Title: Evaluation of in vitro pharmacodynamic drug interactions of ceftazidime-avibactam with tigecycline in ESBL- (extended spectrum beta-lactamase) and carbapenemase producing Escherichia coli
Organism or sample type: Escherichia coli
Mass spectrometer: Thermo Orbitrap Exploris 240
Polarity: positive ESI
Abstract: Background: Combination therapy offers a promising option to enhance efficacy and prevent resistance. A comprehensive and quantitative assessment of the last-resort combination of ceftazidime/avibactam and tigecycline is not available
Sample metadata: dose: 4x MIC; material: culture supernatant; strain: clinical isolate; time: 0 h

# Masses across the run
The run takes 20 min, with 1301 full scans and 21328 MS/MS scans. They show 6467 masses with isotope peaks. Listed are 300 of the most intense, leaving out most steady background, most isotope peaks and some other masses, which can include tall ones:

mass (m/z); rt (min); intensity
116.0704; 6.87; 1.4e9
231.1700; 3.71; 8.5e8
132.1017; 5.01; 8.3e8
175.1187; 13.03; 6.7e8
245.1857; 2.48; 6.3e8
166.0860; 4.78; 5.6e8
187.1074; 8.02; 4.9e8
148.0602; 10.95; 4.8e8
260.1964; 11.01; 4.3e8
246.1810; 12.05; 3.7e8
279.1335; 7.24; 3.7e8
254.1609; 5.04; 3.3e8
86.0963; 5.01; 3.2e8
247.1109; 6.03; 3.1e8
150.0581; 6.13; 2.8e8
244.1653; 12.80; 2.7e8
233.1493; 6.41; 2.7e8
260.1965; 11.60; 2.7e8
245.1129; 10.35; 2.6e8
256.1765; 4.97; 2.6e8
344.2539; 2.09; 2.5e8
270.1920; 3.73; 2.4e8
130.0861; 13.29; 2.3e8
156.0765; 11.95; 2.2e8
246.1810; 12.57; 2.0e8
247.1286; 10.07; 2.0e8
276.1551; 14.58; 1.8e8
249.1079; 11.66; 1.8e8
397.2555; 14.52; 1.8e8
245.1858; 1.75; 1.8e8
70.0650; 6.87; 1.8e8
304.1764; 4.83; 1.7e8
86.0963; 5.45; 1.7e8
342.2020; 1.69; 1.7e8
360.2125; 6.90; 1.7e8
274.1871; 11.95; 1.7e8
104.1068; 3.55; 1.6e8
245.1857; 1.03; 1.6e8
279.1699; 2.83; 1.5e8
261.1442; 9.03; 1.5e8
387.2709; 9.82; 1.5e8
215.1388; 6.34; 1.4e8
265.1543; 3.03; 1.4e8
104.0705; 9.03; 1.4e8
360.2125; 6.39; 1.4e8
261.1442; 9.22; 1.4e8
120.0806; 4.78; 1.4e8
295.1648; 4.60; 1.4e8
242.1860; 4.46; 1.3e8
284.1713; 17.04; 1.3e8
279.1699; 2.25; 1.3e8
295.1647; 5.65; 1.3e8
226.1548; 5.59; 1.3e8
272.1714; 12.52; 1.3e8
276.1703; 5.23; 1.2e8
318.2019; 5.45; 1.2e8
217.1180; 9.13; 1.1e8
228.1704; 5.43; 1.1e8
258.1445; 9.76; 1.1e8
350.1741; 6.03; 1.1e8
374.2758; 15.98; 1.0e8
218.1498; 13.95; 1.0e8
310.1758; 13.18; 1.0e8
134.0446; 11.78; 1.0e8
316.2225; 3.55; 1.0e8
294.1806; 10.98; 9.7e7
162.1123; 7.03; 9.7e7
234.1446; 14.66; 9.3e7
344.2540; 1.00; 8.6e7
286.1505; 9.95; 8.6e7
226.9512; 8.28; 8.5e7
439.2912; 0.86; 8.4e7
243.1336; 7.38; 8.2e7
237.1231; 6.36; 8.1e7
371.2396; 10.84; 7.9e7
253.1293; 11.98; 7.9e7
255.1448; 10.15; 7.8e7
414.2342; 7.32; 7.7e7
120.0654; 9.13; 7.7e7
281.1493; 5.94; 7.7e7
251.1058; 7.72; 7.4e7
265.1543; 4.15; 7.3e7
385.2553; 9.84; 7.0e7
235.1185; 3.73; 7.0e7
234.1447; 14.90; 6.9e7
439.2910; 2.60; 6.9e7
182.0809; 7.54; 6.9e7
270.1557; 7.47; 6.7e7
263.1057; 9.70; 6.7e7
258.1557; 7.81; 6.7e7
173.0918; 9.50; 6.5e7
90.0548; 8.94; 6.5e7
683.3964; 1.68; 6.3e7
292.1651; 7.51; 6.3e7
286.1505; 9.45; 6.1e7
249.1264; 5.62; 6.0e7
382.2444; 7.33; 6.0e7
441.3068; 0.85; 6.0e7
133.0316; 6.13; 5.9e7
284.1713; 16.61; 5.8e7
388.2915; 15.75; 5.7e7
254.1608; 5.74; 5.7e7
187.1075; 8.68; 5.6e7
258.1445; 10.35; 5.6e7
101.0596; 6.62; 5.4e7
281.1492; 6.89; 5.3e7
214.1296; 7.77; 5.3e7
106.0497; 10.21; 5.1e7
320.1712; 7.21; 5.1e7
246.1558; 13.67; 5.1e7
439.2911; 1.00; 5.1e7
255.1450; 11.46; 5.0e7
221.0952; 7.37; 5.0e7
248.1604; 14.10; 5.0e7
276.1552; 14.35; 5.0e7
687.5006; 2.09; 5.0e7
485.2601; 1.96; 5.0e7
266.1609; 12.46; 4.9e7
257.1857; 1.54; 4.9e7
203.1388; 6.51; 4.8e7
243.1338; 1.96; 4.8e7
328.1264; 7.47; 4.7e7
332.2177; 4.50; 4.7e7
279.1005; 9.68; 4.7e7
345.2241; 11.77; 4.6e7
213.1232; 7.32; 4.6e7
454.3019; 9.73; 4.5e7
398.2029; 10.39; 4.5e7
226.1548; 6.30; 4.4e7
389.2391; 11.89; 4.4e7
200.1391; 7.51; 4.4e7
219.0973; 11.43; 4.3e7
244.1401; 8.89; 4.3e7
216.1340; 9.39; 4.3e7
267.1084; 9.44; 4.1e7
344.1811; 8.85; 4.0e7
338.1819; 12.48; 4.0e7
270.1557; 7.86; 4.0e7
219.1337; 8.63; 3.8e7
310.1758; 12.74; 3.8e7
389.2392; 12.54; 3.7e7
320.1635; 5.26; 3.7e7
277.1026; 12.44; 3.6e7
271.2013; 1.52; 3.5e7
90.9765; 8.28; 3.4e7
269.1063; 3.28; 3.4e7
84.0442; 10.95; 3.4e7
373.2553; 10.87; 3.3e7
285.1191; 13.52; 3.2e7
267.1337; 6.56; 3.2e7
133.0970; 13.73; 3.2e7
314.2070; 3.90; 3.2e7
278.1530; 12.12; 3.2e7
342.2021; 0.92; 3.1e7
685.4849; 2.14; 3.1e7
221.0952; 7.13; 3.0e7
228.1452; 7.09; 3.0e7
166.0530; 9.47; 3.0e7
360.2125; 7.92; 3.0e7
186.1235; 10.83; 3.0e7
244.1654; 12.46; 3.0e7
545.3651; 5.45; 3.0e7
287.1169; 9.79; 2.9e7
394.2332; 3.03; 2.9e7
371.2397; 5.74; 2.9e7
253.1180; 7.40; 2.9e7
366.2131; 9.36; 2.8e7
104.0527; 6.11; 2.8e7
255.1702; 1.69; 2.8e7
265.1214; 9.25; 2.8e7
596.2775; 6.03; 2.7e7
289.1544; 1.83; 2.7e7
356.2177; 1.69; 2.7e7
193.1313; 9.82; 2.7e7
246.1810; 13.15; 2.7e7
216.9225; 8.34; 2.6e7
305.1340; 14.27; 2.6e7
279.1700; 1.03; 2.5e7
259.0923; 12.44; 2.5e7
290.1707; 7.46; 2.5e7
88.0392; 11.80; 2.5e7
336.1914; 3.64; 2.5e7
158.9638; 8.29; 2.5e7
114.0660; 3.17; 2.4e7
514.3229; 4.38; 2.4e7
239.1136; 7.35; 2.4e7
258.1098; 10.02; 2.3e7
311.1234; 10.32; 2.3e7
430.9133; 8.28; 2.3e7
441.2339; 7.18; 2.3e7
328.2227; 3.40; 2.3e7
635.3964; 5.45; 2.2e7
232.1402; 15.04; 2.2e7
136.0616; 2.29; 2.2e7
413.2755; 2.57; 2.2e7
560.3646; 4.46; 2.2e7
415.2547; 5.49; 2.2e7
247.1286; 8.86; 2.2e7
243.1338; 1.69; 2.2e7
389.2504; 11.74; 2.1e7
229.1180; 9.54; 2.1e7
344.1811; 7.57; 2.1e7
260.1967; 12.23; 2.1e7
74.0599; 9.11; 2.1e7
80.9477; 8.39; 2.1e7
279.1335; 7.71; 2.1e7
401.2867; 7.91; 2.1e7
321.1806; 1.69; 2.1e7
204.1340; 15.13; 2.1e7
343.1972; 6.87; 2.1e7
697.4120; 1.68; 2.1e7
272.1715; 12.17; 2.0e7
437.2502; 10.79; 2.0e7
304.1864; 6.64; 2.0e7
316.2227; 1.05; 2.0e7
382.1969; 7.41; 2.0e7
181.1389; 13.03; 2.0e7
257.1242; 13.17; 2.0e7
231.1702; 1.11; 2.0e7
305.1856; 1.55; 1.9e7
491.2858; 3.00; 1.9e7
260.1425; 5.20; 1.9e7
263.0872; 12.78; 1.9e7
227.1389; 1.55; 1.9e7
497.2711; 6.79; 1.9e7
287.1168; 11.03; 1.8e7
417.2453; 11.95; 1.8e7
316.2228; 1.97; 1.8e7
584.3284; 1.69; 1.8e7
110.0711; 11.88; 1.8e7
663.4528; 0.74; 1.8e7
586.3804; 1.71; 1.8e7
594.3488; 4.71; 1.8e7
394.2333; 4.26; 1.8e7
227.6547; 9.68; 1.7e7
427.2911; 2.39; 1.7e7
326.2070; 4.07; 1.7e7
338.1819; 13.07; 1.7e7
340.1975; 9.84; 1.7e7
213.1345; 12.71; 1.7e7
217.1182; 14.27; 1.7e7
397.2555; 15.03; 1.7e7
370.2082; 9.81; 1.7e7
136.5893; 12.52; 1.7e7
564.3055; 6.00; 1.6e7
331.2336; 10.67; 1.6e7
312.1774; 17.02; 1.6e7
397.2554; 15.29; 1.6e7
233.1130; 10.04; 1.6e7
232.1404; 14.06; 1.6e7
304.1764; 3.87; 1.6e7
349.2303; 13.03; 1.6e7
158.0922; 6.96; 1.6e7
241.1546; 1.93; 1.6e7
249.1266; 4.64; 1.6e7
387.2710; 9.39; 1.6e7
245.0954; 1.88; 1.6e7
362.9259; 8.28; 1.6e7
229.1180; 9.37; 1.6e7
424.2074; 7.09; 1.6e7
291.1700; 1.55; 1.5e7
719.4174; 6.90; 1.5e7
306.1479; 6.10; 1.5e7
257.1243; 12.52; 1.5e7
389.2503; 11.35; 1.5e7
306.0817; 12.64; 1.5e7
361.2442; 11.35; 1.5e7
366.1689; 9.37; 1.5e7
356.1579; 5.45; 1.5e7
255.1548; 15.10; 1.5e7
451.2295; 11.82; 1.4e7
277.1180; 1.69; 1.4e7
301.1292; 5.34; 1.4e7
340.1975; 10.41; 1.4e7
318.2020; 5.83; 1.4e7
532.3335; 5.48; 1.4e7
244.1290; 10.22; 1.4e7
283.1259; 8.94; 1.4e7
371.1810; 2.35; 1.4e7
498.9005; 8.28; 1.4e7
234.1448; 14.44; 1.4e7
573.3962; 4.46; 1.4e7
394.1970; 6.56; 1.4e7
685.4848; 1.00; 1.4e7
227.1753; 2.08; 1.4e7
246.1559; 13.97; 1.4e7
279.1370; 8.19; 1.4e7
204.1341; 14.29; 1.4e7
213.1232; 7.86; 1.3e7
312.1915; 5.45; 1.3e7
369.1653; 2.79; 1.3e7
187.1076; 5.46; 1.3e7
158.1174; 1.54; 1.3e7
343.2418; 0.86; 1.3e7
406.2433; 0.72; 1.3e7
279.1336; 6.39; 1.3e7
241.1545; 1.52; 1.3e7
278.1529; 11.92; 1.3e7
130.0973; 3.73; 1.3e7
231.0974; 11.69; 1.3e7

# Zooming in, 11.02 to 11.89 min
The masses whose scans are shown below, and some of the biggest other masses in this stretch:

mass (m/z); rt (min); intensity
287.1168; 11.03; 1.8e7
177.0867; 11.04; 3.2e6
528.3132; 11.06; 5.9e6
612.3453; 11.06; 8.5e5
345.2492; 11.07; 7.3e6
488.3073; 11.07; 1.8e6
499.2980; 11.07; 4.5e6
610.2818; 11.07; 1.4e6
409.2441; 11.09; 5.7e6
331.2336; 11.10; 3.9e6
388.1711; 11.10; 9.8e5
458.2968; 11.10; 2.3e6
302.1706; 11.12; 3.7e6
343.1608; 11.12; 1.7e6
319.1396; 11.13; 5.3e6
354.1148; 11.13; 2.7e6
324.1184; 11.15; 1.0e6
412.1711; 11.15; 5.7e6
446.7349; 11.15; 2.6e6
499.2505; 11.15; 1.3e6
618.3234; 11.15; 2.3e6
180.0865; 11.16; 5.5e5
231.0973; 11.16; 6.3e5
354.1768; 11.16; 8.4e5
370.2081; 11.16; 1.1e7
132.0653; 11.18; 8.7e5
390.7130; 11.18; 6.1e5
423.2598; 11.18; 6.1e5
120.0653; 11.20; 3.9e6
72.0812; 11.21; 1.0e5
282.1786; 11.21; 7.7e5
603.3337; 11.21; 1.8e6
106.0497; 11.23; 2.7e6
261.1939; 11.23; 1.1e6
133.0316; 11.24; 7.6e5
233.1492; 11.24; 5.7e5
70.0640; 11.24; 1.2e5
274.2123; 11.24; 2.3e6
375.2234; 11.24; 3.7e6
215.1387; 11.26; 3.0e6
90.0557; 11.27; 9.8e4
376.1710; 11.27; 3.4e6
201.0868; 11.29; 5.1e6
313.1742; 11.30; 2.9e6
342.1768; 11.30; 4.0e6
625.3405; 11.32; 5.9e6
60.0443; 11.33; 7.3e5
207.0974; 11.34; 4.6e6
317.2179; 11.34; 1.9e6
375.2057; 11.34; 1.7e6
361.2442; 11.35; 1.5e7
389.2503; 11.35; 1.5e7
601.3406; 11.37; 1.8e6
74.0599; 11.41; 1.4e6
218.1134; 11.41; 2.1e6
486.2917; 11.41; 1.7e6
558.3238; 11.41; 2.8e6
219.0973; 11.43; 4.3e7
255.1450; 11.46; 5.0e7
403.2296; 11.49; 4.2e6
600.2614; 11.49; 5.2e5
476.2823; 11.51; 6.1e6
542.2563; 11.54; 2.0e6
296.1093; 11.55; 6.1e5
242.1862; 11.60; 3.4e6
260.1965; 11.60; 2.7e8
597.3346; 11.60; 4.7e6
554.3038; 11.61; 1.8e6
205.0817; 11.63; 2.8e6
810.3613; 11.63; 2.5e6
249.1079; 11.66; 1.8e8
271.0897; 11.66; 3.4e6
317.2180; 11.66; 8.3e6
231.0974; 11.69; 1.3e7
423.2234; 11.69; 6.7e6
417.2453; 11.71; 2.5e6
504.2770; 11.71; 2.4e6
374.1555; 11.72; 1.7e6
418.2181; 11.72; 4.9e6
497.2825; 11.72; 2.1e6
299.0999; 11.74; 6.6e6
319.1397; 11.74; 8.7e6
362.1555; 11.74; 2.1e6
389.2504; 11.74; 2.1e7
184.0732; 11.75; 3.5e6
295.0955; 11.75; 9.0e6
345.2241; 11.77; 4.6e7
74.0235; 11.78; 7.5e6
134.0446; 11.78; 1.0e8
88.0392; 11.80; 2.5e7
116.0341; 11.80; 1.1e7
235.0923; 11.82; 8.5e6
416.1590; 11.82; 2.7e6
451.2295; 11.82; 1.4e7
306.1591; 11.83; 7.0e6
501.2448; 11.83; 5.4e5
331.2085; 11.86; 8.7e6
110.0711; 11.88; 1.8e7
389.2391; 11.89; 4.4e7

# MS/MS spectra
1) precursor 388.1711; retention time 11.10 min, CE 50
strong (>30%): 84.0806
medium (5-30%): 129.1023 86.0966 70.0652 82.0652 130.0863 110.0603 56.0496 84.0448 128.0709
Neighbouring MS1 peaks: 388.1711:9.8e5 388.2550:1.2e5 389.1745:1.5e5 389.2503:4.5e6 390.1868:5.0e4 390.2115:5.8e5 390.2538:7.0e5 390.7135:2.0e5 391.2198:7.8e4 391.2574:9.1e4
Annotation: C16H26N3O8+ fits the precursor's mass; [M+H]+ of C16H25N3O8. Structure not assigned.
Annotated peaks: m/z 130.0863 C6H12NO2+; m/z 129.1023 C6H13N2O+; m/z 128.0709 C6H10NO2+; m/z 110.0603 C6H8NO+; m/z 86.0966 C5H12N+; m/z 84.0806 C5H10N+; m/z 84.0448 C4H6NO+; m/z 82.0652 C5H8N+; m/z 70.0652 C4H8N+; m/z 56.0496 C3H6N+

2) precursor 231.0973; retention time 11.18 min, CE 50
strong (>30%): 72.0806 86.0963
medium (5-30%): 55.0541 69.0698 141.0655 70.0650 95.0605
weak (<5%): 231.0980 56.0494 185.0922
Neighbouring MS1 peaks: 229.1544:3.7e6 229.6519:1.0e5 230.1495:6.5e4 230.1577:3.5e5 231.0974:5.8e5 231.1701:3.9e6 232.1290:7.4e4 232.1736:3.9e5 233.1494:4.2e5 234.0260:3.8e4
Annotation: Tentative composition C9H15N2O5+. The spectrum may be mixed.
Annotated peaks: m/z 231.0980 precursor; m/z 141.0655 C6H9N2O2+; m/z 95.0605 C5H7N2+; m/z 86.0963 C5H12N+; m/z 72.0806 C4H10N+; m/z 70.0650 C4H8N+; m/z 69.0698 C5H9+; m/z 55.0541 C4H7+

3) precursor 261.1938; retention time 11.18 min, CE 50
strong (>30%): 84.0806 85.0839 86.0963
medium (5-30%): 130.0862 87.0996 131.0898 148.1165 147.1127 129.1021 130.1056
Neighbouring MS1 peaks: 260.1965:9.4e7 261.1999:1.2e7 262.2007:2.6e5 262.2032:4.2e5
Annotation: Fragments with one fitting formula: 147.1127 C6H15N2O2+, 130.0862 C6H12NO2+, 129.1021 C6H13N2O+, 86.0963 C5H12N+, 84.0806 C5H10N+. Possible markers: 86.0963 (leucine or isoleucine immonium), 84.0806 (lysine or pipecolate immonium). The spectrum may be mixed.

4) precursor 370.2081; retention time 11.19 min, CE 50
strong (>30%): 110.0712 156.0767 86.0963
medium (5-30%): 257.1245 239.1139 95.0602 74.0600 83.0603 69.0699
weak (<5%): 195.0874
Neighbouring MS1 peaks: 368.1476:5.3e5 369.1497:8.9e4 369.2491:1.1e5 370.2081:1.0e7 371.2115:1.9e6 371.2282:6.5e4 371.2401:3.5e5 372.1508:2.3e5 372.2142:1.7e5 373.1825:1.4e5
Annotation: [M+H]+ of C16H27N5O5; a weak lead is CCC(C)C(N)C(=O)NC(C(=O)NC(Cc1cnc[nH]1)C(=O)O)C(C)O or something close to it. Class: Polypeptides.
Annotated peaks: m/z 257.1245 C10H17N4O4+; m/z 239.1139 C10H15N4O3+; m/z 156.0767 C6H10N3O2+; m/z 110.0712 C5H8N3+; m/z 95.0602 C5H7N2+; m/z 86.0963 C5H12N+; m/z 83.0603 C4H7N2+; m/z 74.0600 C3H8NO+; m/z 69.0699 C5H9+
Chance of each structure for C16H27N5O5 [M+H]+: CCC(C)C(N)C(=O)NC(C(=O)NC(Cc1cnc[nH]1)C(=O)O)C(C)O, p=0.39; CC(C)CC(N)C(=O)NC(C(=O)NC(Cc1cnc[nH]1)C(=O)O)C(C)O, p=0.03; not listed, p=0.58

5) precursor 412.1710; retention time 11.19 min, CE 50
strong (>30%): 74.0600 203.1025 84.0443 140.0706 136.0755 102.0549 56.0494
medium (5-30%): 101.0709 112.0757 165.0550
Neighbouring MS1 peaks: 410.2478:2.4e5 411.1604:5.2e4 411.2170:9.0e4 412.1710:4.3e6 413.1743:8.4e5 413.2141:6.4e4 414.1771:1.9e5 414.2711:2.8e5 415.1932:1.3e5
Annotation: [M+H]+ of C18H25N3O8; a weak lead is Thr-Glu-Tyr, CC(O)C(N)C(=O)NC(CCC(=O)O)C(=O)NC(Cc1ccc(O)cc1)C(=O)O or something close to it.
Annotated peaks: m/z 203.1025 C8H15N2O4+; m/z 165.0550 C9H9O3+; m/z 140.0706 C7H10NO2+; m/z 136.0755 C8H10NO+; m/z 112.0757 C6H10NO+; m/z 102.0549 C4H8NO2+; m/z 101.0709 C4H9N2O+; m/z 84.0443 C4H6NO+; m/z 74.0600 C3H8NO+; m/z 56.0494 C3H6N+
Chance of each structure for C18H25N3O8 [M+H]+: Thr-Glu-Tyr, CC(O)C(N)C(=O)NC(CCC(=O)O)C(=O)NC(Cc1ccc(O)cc1)C(=O)O, p=0.40; Glu-Thr-Tyr, CC(O)C(NC(=O)C(N)CCC(=O)O)C(=O)NC(Cc1ccc(O)cc1)C(=O)O, p=0.04; not listed, p=0.56

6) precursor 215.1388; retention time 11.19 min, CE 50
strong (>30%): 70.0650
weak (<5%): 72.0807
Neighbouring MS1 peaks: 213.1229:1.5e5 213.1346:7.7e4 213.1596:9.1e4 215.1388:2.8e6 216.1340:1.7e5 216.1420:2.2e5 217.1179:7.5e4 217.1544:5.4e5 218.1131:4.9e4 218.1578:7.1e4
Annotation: Likely H-Pro-Val-OH, CC(C)C(NC(=O)C1CCCN1)C(=O)O or a close isomer (C10H18N2O3, [M+H]+). Class: Carboxylic acids and derivatives.
Annotated peaks: m/z 70.0650 C4H8N+

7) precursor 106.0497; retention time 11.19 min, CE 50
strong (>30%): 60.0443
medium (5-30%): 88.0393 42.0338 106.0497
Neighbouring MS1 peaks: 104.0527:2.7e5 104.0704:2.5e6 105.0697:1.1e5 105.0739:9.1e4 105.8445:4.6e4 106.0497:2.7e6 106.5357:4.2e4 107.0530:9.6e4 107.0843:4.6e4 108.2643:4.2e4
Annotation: Likely SERINE, NC(CO)C(=O)O (C3H7NO3, [M+H]+). Class: Carboxylic acids and derivatives.
Annotated peaks: m/z 106.0497 precursor; m/z 88.0393 C3H6NO2+; m/z 60.0443 C2H6NO+; m/z 42.0338 C2H4N+
Chance of each structure for C3H7NO3 [M+H]+: SERINE, NC(CO)C(=O)O, p=0.72; not listed, p=0.28

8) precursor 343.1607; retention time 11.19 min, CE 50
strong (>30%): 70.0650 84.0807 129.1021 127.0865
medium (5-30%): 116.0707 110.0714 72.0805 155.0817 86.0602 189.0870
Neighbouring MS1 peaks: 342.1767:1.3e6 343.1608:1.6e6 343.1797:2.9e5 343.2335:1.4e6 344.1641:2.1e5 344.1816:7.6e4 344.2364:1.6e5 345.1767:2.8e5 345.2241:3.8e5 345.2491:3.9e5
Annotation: Likely formula C14H22N4O6 ([M+H]+, ion C14H23N4O6+). The spectrum may be mixed.
Annotated peaks: m/z 189.0870 C7H13N2O4+; m/z 155.0817 C7H11N2O2+; m/z 129.1021 C6H13N2O+; m/z 127.0865 C6H11N2O+; m/z 116.0707 C5H10NO2+; m/z 110.0714 C5H8N3+; m/z 86.0602 C4H8NO+; m/z 84.0807 C5H10N+; m/z 72.0805 C4H10N+; m/z 70.0650 C4H8N+
Chance of each structure for C14H22N4O6 [M+H]+: NCC(=O)N1CCCC1C(=O)NCC(=O)N1CC(O)CC1C(=O)O, p=0.10; NCC(=O)N1CCCC1C(=O)N1CC(O)CC1C(=O)NCC(=O)O (in silico), p=0.07; not listed, p=0.83

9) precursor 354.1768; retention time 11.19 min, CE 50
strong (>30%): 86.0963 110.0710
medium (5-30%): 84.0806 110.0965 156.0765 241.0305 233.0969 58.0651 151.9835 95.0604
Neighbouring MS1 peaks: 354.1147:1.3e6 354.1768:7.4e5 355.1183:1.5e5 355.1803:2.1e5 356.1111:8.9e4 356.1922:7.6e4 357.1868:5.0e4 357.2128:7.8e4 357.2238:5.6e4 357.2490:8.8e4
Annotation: Candidate ion formulas, none certain: C15H24N5O5+, score 0.63. If right, neutral C15H23N5O5, [M+H]+. If C15H24N5O5+: fragment formulas: 156.0765 C6H10N3O2+, 110.0965 C7H12N+, 110.0710 C5H8N3+, 95.0604 C5H7N2+, 86.0963 C5H12N+, 84.0806 C5H10N+, 58.0651 C3H8N+. The spectrum may be mixed.

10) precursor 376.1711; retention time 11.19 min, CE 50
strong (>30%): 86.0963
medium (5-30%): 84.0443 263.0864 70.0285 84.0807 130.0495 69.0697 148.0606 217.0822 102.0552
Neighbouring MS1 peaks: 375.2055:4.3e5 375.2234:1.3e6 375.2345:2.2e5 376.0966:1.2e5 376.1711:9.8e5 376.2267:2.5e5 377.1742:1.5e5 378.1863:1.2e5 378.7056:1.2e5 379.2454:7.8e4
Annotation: Likely formula C15H25N3O8 ([M+H]+, ion C15H26N3O8+).
Annotated peaks: m/z 263.0864 C9H15N2O7+; m/z 217.0822 C8H13N2O5+; m/z 148.0606 C5H10NO4+; m/z 130.0495 C5H8NO3+; m/z 102.0552 C4H8NO2+; m/z 86.0963 C5H12N+; m/z 84.0807 C5H10N+; m/z 84.0443 C4H6NO+; m/z 70.0285 C3H4NO+; m/z 69.0697 C5H9+
Chance of each structure for C15H25N3O8 [M+H]+: Leu-Asp-Glu, CC(C)CC(N)C(=O)NC(CC(=O)O)C(=O)NC(CCC(=O)O)C(=O)O, p=0.13; Ile-Asp-Glu, CCC(C)C(N)C(=O)NC(CC(=O)O)C(=O)NC(CCC(=O)O)C(=O)O, p=0.08; not listed, p=0.79

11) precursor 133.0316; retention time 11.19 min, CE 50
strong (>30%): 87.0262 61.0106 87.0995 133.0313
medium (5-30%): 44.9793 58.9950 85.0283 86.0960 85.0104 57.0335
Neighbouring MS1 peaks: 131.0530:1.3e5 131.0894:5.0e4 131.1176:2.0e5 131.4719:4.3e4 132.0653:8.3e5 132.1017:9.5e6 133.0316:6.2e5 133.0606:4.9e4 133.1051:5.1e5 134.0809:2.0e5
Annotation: Neutral losses: CH2O2 to 87.0262, CH4S to 85.0283. Fragments with one fitting formula: 85.0283 C4H5O2+, 57.0335 C3H5O+.

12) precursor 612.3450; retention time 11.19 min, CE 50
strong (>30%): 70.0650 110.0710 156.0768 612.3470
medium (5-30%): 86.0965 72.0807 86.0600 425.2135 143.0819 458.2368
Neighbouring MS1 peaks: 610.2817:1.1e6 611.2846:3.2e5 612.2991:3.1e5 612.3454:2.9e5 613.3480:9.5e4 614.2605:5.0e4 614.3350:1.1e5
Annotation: Likely formula C26H45N9O8 ([M+H]+, ion C26H46N9O8+). Class: Polypeptides. The spectrum may be mixed.
Annotated peaks: m/z 612.3470 precursor; m/z 458.2368 C20H34N4O8+•; m/z 425.2135 C18H29N6O6+; m/z 156.0768 C6H10N3O2+; m/z 143.0819 C6H11N2O2+; m/z 110.0710 C5H8N3+; m/z 86.0965 C5H12N+; m/z 86.0600 C4H8NO+; m/z 72.0807 C4H10N+; m/z 70.0650 C4H8N+

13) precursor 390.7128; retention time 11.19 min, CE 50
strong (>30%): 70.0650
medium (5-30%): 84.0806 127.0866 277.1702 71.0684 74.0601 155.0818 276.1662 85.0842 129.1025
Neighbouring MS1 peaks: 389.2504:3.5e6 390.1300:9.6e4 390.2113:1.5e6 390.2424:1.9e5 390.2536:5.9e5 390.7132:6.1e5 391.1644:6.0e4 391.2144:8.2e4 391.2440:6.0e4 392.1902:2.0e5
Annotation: Fragments with one fitting formula: 155.0818 C7H11N2O2+, 129.1025 C6H13N2O+, 127.0866 C6H11N2O+, 84.0806 C5H10N+, 74.0601 C3H8NO+, 70.0650 C4H8N+. Possible markers: 84.0806 (lysine or pipecolate immonium), 70.0650 (proline immonium). The spectrum may be mixed.

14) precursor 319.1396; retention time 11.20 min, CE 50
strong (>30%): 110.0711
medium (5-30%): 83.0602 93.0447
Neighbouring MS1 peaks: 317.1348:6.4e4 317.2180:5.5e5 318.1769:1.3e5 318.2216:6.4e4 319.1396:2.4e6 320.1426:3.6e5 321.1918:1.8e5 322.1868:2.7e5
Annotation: [M+H]+ of C15H18N4O4; a weak lead is histidyltyrosine, NC(Cc1cnc[nH]1)C(=O)NC(Cc1ccc(O)cc1)C(=O)O or something close to it. Class: Carboxylic acids and derivatives.
Annotated peaks: m/z 110.0711 C5H8N3+; m/z 93.0447 C5H5N2+; m/z 83.0602 C4H7N2+
Chance of each structure for C15H18N4O4 [M+H]+: histidyltyrosine, NC(Cc1cnc[nH]1)C(=O)NC(Cc1ccc(O)cc1)C(=O)O, p=0.34; not listed, p=0.66

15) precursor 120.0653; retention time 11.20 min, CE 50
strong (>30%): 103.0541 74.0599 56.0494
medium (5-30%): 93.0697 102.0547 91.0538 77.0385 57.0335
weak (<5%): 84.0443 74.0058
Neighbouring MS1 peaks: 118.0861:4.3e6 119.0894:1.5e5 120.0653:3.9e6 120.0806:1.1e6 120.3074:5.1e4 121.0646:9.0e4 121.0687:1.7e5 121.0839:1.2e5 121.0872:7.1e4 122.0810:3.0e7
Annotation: Composition C4H10NO3+; not identified further. Class: Carboxylic acids and derivatives. May be an in-source fragment.
Annotated peaks: m/z 102.0547 C4H8NO2+; m/z 84.0443 C4H6NO+; m/z 74.0599 C3H8NO+; m/z 57.0335 C3H5O+; m/z 56.0494 C3H6N+

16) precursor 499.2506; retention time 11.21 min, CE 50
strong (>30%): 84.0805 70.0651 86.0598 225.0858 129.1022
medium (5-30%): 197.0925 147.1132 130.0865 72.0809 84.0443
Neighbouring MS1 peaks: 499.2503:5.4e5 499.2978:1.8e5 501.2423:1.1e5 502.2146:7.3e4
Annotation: Likely formula C21H34N6O8 ([M+H]+, ion C21H35N6O8+). Class: Polypeptides.
Annotated peaks: m/z 225.0858 C8H11N5O3+•; m/z 197.0925 C9H13N2O3+; m/z 147.1132 C6H15N2O2+; m/z 130.0865 C6H12NO2+; m/z 129.1022 C6H13N2O+; m/z 86.0598 C4H8NO+; m/z 84.0805 C5H10N+; m/z 84.0443 C4H6NO+; m/z 72.0809 C4H10N+; m/z 70.0651 C4H8N+

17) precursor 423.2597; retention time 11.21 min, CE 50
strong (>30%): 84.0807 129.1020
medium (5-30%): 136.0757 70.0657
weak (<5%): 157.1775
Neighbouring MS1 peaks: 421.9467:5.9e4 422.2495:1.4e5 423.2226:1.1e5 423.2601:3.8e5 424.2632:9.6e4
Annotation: Likely formula C21H34N4O5 ([M+H]+, ion C21H35N4O5+). Class: Polypeptides.
Annotated peaks: m/z 136.0757 C8H10NO+; m/z 129.1020 C6H13N2O+; m/z 84.0807 C5H10N+; m/z 70.0657 C4H8N+

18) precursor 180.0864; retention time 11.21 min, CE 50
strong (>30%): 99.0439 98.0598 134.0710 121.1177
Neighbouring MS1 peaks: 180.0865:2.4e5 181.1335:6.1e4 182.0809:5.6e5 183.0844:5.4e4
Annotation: Likely formula C6H13NO5 ([M+H]+, ion C6H14NO5+).
Annotated peaks: m/z 99.0439 C5H7O2+; m/z 98.0598 C5H8NO+
Chance of each structure for C6H10O5 [M+NH4]+: Meglutol, CC(O)(CC(=O)O)CC(=O)O, p=0.14; not listed, p=0.86

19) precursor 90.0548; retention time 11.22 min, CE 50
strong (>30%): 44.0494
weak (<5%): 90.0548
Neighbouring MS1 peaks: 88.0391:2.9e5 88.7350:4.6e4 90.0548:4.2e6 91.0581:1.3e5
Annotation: Likely formula C3H7NO2 ([M+H]+, ion C3H8NO2+). Class: Carboxylic acids and derivatives.
Annotated peaks: m/z 90.0548 precursor; m/z 44.0494 C2H6N+
Chance of each structure for C3H7NO2 [M+H]+: Alanine, CC(N)C(=O)O, p=0.26; Sarcosine, CNCC(=O)O, p=0.13; not listed, p=0.61

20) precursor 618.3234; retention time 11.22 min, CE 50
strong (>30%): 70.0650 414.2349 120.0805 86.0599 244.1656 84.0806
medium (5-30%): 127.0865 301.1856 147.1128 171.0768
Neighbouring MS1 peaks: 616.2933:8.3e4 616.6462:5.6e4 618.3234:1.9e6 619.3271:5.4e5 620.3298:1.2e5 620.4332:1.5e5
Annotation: Likely NCCCCC(NC(=O)C1CCCN1C(=O)CNC(=O)C1CC(O)CN1C(=O)C(Cc1ccccc1)NC(=O)CN)C(=O)O or a close isomer (C29H43N7O8, [M+H]+). Class: Carboxylic acids and derivatives.
Annotated peaks: m/z 414.2349 C18H32N5O6+; m/z 301.1856 C11H23N7O3+•; m/z 244.1656 C11H22N3O3+; m/z 171.0768 C7H11N2O3+; m/z 147.1128 C6H15N2O2+; m/z 127.0865 C6H11N2O+; m/z 120.0805 C8H10N+; m/z 86.0599 C4H8NO+; m/z 84.0806 C5H10N+; m/z 70.0650 C4H8N+

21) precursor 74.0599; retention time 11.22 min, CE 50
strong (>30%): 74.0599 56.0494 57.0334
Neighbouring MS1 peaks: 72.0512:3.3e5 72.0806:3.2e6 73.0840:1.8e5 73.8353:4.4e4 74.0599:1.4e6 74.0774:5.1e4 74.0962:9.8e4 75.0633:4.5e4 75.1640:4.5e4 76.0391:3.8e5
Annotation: Composition C3H8NO+; not identified further. May be an in-source fragment.
Annotated peaks: m/z 74.0599 precursor; m/z 57.0334 C3H5O+; m/z 56.0494 C3H6N+

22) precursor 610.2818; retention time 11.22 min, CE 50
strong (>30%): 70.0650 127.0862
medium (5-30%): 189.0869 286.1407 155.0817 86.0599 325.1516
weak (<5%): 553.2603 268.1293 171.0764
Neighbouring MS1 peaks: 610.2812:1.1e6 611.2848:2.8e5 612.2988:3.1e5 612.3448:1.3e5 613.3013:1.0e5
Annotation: [M+H]+ of C26H39N7O10; a weak lead is NCC(=O)N1CCCC1C(=O)N1CC(O)CC1C(=O)NCC(=O)N1CCCC1C(=O)N1CC(O)CC1C(=O)NCC(=O)O or something close to it. Class: Carboxylic acids and derivatives.
Annotated peaks: m/z 553.2603 C24H37N6O9+; m/z 286.1407 C13H16N7O+; m/z 189.0869 C7H13N2O4+; m/z 171.0764 C7H11N2O3+; m/z 155.0817 C7H11N2O2+; m/z 127.0862 C6H11N2O+; m/z 86.0599 C4H8NO+; m/z 70.0650 C4H8N+

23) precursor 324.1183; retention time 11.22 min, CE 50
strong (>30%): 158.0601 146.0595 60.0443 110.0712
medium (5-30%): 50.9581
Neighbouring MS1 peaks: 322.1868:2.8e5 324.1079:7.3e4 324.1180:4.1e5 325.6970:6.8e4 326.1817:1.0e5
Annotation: Likely formula C14H17N3O6 ([M+H]+, ion C14H18N3O6+). Class: Carboxylic acids and derivatives. This scan alone may not settle the call.
Annotated peaks: m/z 158.0601 C10H8NO+; m/z 146.0595 C9H8NO+; m/z 110.0712 C5H8N3+; m/z 60.0443 C2H6NO+
Chance of each structure for C14H17N3O6 [M+H]+: NC(CO)C(=O)NC(CC1(O)C(=O)Nc2ccccc21)C(=O)O (in silico), p=0.11; not listed, p=0.89

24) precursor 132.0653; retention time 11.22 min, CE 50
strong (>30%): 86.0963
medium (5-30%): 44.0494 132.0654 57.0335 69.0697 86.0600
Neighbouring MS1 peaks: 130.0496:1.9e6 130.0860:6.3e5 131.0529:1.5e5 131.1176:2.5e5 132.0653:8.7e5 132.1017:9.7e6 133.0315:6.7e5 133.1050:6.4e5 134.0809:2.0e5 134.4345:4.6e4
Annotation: Composition C5H10NO3+; not identified further. Some main peaks are unassigned, so the spectrum may be mixed. The spectrum may be mixed.

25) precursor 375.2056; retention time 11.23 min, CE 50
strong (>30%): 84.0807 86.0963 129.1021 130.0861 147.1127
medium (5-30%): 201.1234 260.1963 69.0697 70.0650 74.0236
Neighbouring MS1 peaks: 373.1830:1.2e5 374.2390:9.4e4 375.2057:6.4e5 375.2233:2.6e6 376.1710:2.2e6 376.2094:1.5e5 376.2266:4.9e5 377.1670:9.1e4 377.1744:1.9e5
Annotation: Likely formula C16H30N4O4S ([M+H]+, ion C16H31N4O4S+). Class: Carboxylic acids and derivatives. This scan alone may not settle the call. The spectrum may be mixed.
Annotated peaks: m/z 260.1963 C12H26N3O3+; m/z 201.1234 C9H17N2O3+; m/z 147.1127 C6H15N2O2+; m/z 130.0861 C6H12NO2+; m/z 129.1021 C6H13N2O+; m/z 86.0963 C5H12N+; m/z 84.0807 C5H10N+; m/z 74.0236 C2H4NO2+; m/z 70.0650 C4H8N+; m/z 69.0697 C5H9+
Chance of each structure for C16H30N4O4S [M+H]+: Met-Lys-Pro, CSCCC(N)C(=O)NC(CCCCN)C(=O)N1CCCC1C(=O)O, p=0.39; not listed, p=0.61

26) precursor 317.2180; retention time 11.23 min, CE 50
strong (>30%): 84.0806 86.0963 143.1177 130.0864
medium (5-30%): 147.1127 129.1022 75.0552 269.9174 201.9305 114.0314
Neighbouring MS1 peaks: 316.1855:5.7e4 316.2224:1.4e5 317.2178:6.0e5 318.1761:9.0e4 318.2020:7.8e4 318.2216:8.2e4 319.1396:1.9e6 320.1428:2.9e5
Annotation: [M+H]+ of C14H28N4O4; a weak lead is glycylisoleucyllysine, CCC(C)C(NC(=O)CN)C(=O)NC(CCCCN)C(=O)O or something close to it. Class: Polypeptides.
Annotated peaks: m/z 147.1127 C6H15N2O2+; m/z 143.1177 C7H15N2O+; m/z 130.0864 C6H12NO2+; m/z 129.1022 C6H13N2O+; m/z 86.0963 C5H12N+; m/z 84.0806 C5H10N+; m/z 75.0552 C2H7N2O+
Chance of each structure for C14H28N4O4 [M+H]+: glycylisoleucyllysine, CCC(C)C(NC(=O)CN)C(=O)NC(CCCCN)C(=O)O, p=0.09; glycylleucyllysine, CC(C)CC(NC(=O)CN)C(=O)NC(CCCCN)C(=O)O, p=0.04; not listed, p=0.87

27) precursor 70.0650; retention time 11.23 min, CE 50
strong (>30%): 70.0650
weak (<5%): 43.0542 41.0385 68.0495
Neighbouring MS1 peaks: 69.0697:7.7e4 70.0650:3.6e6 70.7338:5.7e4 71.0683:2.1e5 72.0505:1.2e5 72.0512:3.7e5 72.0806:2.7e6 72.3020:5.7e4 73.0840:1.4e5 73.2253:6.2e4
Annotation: Composition C4H8N+; not identified further. May be an in-source fragment.
Annotated peaks: m/z 70.0650 precursor; m/z 43.0542 C3H7+; m/z 41.0385 C3H5+

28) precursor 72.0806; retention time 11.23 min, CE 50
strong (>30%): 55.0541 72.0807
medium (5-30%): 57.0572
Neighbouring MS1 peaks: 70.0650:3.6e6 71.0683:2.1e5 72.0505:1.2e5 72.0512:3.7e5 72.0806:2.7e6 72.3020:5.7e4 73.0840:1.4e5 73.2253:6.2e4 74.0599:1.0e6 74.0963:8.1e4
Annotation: Composition C4H10N+; not identified further. May be an in-source fragment.
Annotated peaks: m/z 72.0807 precursor; m/z 55.0541 C4H7+

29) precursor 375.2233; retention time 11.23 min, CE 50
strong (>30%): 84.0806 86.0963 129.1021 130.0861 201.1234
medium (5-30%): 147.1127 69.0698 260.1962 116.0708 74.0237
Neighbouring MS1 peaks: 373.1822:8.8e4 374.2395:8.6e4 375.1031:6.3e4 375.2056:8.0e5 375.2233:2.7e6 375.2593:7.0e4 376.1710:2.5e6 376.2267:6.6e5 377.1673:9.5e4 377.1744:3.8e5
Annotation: Likely formula C16H30N4O6 ([M+H]+, ion C16H31N4O6+).
Annotated peaks: m/z 260.1962 C12H26N3O3+; m/z 201.1234 C9H17N2O3+; m/z 147.1127 C6H15N2O2+; m/z 130.0861 C6H12NO2+; m/z 129.1021 C6H13N2O+; m/z 116.0708 C5H10NO2+; m/z 86.0963 C5H12N+; m/z 84.0806 C5H10N+; m/z 74.0237 C2H4NO2+; m/z 69.0698 C5H9+
Chance of each structure for C16H30N4O6 [M+H]+: aspartylleucyllysine, CC(C)CC(NC(=O)C(N)CC(=O)O)C(=O)NC(CCCCN)C(=O)O, p=0.10; aspartylisoleucyllysine, CCC(C)C(NC(=O)C(N)CC(=O)O)C(=O)NC(CCCCN)C(=O)O, p=0.09; not listed, p=0.81

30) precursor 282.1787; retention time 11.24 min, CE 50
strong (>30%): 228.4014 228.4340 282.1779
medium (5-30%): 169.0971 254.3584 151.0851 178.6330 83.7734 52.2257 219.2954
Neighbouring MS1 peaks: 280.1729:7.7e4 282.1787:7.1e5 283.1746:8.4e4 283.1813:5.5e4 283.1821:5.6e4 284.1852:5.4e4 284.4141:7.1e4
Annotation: Likely formula C12H25N3O3 ([M+Na]+, ion C12H25N3NaO3+). Some main peaks are unassigned, so the spectrum may be mixed.

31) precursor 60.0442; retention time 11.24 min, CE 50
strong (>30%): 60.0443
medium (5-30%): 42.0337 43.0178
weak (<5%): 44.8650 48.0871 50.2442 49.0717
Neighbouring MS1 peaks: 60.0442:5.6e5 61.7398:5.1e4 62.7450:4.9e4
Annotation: Tentative composition C2H6NO+. May be an in-source fragment.
Annotated peaks: m/z 60.0443 precursor; m/z 43.0178 C2H3O+; m/z 42.0337 C2H4N+

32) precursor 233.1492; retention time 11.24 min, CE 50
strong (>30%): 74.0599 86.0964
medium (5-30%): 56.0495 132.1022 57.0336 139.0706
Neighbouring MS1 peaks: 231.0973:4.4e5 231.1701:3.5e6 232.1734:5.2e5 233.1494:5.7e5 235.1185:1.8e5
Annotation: Likely formula C10H20N2O4 ([M+H]+, ion C10H21N2O4+). Class: Carboxylic acids and derivatives.
Annotated peaks: m/z 139.0706 C3H11N2O4+; m/z 132.1022 C6H14NO2+; m/z 86.0964 C5H12N+; m/z 74.0599 C3H8NO+; m/z 57.0336 C3H5O+; m/z 56.0495 C3H6N+

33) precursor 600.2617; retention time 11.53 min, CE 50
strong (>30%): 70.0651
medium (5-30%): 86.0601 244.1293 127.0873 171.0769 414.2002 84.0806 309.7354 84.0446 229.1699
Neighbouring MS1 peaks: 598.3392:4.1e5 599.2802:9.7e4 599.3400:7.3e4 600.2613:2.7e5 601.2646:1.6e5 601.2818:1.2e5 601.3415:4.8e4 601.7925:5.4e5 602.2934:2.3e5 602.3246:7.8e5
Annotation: Fragments with one fitting formula: 86.0601 C4H8NO+, 84.0806 C5H10N+, 84.0446 C4H6NO+, 70.0651 C4H8N+. Possible markers: 70.0651 (proline immonium).

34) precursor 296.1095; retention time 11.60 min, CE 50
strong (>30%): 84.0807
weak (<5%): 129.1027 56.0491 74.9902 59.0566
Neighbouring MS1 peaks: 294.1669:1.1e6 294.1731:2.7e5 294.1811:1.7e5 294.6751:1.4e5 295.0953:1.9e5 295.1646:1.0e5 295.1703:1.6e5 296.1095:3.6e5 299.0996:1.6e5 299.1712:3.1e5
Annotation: Candidate ion formulas, none certain: C18H18NOS+, score 0.32. Fragments with one fitting formula: 84.0807 C5H10N+. Possible markers: 84.0807 (lysine or pipecolate immonium).

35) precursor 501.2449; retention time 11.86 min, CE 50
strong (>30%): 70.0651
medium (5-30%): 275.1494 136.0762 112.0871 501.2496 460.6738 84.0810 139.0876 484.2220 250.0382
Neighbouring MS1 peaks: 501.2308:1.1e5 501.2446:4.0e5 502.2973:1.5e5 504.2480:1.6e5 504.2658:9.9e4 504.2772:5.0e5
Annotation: Likely formula C24H32N6O6 ([M+H]+, ion C24H33N6O6+). Class: Polypeptides.
Annotated peaks: m/z 501.2496 precursor; m/z 136.0762 C8H10NO+; m/z 112.0871 C5H10N3+; m/z 84.0810 C5H10N+; m/z 70.0651 C4H8N+
Chance of each structure for C24H32N6O6 [M+H]+: Arg-Tyr-Tyr, NC(N)=NCCCC(N)C(=O)NC(Cc1ccc(O)cc1)C(=O)NC(Cc1ccc(O)cc1)C(=O)O, p=0.49; not listed, p=0.51

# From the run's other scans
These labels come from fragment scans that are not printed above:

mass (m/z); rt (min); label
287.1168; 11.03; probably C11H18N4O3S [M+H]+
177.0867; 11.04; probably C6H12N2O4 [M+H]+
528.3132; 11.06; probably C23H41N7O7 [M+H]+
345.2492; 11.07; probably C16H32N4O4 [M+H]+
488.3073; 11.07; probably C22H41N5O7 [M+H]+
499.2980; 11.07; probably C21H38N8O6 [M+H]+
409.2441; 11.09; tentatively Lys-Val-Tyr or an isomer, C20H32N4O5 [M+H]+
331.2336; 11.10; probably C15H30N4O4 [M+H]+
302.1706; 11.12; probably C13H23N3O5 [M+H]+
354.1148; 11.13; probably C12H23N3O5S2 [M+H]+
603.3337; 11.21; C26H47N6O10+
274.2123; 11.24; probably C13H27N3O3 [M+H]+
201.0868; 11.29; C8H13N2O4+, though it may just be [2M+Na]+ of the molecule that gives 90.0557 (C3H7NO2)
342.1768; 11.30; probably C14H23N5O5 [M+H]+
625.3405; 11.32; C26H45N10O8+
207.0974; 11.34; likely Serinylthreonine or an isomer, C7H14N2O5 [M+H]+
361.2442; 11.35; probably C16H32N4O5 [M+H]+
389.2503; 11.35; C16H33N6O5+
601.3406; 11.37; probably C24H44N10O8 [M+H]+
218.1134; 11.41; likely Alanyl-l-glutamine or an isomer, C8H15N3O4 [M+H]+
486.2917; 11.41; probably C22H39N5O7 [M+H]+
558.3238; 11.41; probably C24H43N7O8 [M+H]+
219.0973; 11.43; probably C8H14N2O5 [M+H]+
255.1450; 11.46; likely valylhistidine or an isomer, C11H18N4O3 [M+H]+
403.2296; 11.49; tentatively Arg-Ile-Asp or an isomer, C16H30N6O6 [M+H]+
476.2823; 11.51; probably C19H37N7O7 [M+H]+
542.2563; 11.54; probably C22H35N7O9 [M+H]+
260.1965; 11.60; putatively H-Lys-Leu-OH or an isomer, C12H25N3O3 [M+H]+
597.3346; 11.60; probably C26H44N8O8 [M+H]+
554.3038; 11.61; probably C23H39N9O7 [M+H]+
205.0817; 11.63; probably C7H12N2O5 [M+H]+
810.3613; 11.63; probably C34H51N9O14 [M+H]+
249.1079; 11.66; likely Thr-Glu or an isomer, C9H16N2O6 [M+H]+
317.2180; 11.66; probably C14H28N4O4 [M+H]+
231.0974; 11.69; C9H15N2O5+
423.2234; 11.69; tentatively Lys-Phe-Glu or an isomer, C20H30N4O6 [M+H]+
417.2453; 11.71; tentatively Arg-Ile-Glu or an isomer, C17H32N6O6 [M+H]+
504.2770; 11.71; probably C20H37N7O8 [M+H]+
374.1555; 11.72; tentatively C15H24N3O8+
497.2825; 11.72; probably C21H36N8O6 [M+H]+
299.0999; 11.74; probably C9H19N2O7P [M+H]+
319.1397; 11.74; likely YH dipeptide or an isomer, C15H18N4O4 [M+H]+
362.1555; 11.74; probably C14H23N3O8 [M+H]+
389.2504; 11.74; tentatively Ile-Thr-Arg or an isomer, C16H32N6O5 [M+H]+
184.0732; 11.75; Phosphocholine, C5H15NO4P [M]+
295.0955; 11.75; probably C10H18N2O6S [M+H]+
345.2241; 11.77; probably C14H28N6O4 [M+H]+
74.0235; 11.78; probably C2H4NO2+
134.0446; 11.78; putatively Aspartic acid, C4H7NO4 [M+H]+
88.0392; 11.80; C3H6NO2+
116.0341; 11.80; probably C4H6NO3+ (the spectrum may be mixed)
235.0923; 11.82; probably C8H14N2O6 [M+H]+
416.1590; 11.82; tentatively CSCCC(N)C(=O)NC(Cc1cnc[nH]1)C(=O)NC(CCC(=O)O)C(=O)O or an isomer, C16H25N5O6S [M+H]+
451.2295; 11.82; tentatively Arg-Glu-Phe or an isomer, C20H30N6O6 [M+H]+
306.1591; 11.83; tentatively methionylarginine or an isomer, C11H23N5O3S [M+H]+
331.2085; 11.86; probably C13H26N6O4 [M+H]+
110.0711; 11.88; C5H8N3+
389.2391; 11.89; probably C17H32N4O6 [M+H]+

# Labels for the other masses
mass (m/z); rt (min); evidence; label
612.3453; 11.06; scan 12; probably C26H45N9O8 [M+H]+ (the spectrum may be mixed)
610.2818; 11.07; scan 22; tentatively NCC(=O)N1CCCC1C(=O)N1CC(O)CC1C(=O)NCC(=O)N1CCCC1C(=O)N1CC(O)CC1C(=O)NCC(=O)O or an isomer, C26H39N7O10 [M+H]+
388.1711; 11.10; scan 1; probably C16H25N3O8 [M+H]+
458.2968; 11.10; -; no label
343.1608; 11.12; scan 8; probably C14H22N4O6 [M+H]+ (the spectrum may be mixed)
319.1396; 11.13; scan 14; tentatively histidyltyrosine or an isomer, C15H18N4O4 [M+H]+
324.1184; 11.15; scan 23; probably C14H17N3O6 [M+H]+
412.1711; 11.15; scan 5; tentatively Thr-Glu-Tyr or an isomer, C18H25N3O8 [M+H]+
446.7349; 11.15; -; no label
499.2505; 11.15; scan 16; probably C21H34N6O8 [M+H]+
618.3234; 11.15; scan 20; likely NCCCCC(NC(=O)C1CCCN1C(=O)CNC(=O)C1CC(O)CN1C(=O)C(Cc1ccccc1)NC(=O)CN)C(=O)O or an isomer, C29H43N7O8 [M+H]+
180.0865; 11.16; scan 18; probably C6H13NO5 [M+H]+
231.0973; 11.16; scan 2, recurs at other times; tentatively C9H15N2O5+ (the spectrum may be mixed) (perhaps background, or a peak's tail)
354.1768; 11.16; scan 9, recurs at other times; no label (perhaps background, or a peak's tail)
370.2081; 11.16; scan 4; tentatively CCC(C)C(N)C(=O)NC(C(=O)NC(Cc1cnc[nH]1)C(=O)O)C(C)O or an isomer, C16H27N5O5 [M+H]+
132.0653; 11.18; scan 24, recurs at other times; probably C5H10NO3+ (the spectrum may be mixed) (perhaps background, or a peak's tail)
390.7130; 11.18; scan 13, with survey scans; probably an isotope peak of 390.2113
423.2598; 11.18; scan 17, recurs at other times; probably C21H34N4O5 [M+H]+ (perhaps background, or a peak's tail)
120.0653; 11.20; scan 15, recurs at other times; C4H10NO3+ (perhaps background, or a peak's tail)
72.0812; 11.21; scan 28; C4H10N+
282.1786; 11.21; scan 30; probably C12H25N3O3 [M+Na]+ (the spectrum may be mixed)
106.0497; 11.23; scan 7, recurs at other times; likely SERINE, C3H7NO3 [M+H]+ (perhaps background, or a peak's tail)
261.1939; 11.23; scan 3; no label
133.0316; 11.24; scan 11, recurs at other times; no label (perhaps background, or a peak's tail)
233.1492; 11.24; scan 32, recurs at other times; probably C10H20N2O4 [M+H]+ (perhaps background, or a peak's tail)
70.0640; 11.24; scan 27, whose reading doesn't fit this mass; no label
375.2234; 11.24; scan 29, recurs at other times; probably C16H30N4O6 [M+H]+ (perhaps background, or a peak's tail)
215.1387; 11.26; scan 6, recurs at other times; likely H-Pro-Val-OH or an isomer, C10H18N2O3 [M+H]+ (perhaps background, or a peak's tail)
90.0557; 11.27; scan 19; probably C3H7NO2 [M+H]+
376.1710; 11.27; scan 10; probably C15H25N3O8 [M+H]+
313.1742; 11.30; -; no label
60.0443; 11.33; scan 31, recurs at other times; tentatively C2H6NO+ (perhaps background, or a peak's tail)
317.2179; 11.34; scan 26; tentatively glycylisoleucyllysine or an isomer, C14H28N4O4 [M+H]+
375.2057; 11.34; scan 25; probably C16H30N4O4S [M+H]+ (the spectrum may be mixed)
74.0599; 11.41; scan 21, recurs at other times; C3H8NO+ (perhaps background, or a peak's tail)
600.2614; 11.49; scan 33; no label
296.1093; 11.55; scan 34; no label
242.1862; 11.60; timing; probably [M+H-H2O]+ of the molecule that gives 260.1965 (putatively H-Lys-Leu-OH or an isomer)
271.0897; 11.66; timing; probably [M+Na]+ of the molecule that gives 249.1079 (likely Thr-Glu or an isomer)
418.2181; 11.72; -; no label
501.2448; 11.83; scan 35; probably C24H32N6O6 [M+H]+

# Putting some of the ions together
- At 11.60 min, 2 masses probably come from one molecule, putatively H-Lys-Leu-OH or an isomer (C12H25N3O3): 260.1965 [M+H]+ and 242.1862 [M+H-H2O]+.
- At 11.66 min, 2 masses probably come from one molecule, likely Thr-Glu or an isomer (C9H16N2O6): 249.1079 [M+H]+ and 271.0897 [M+Na]+.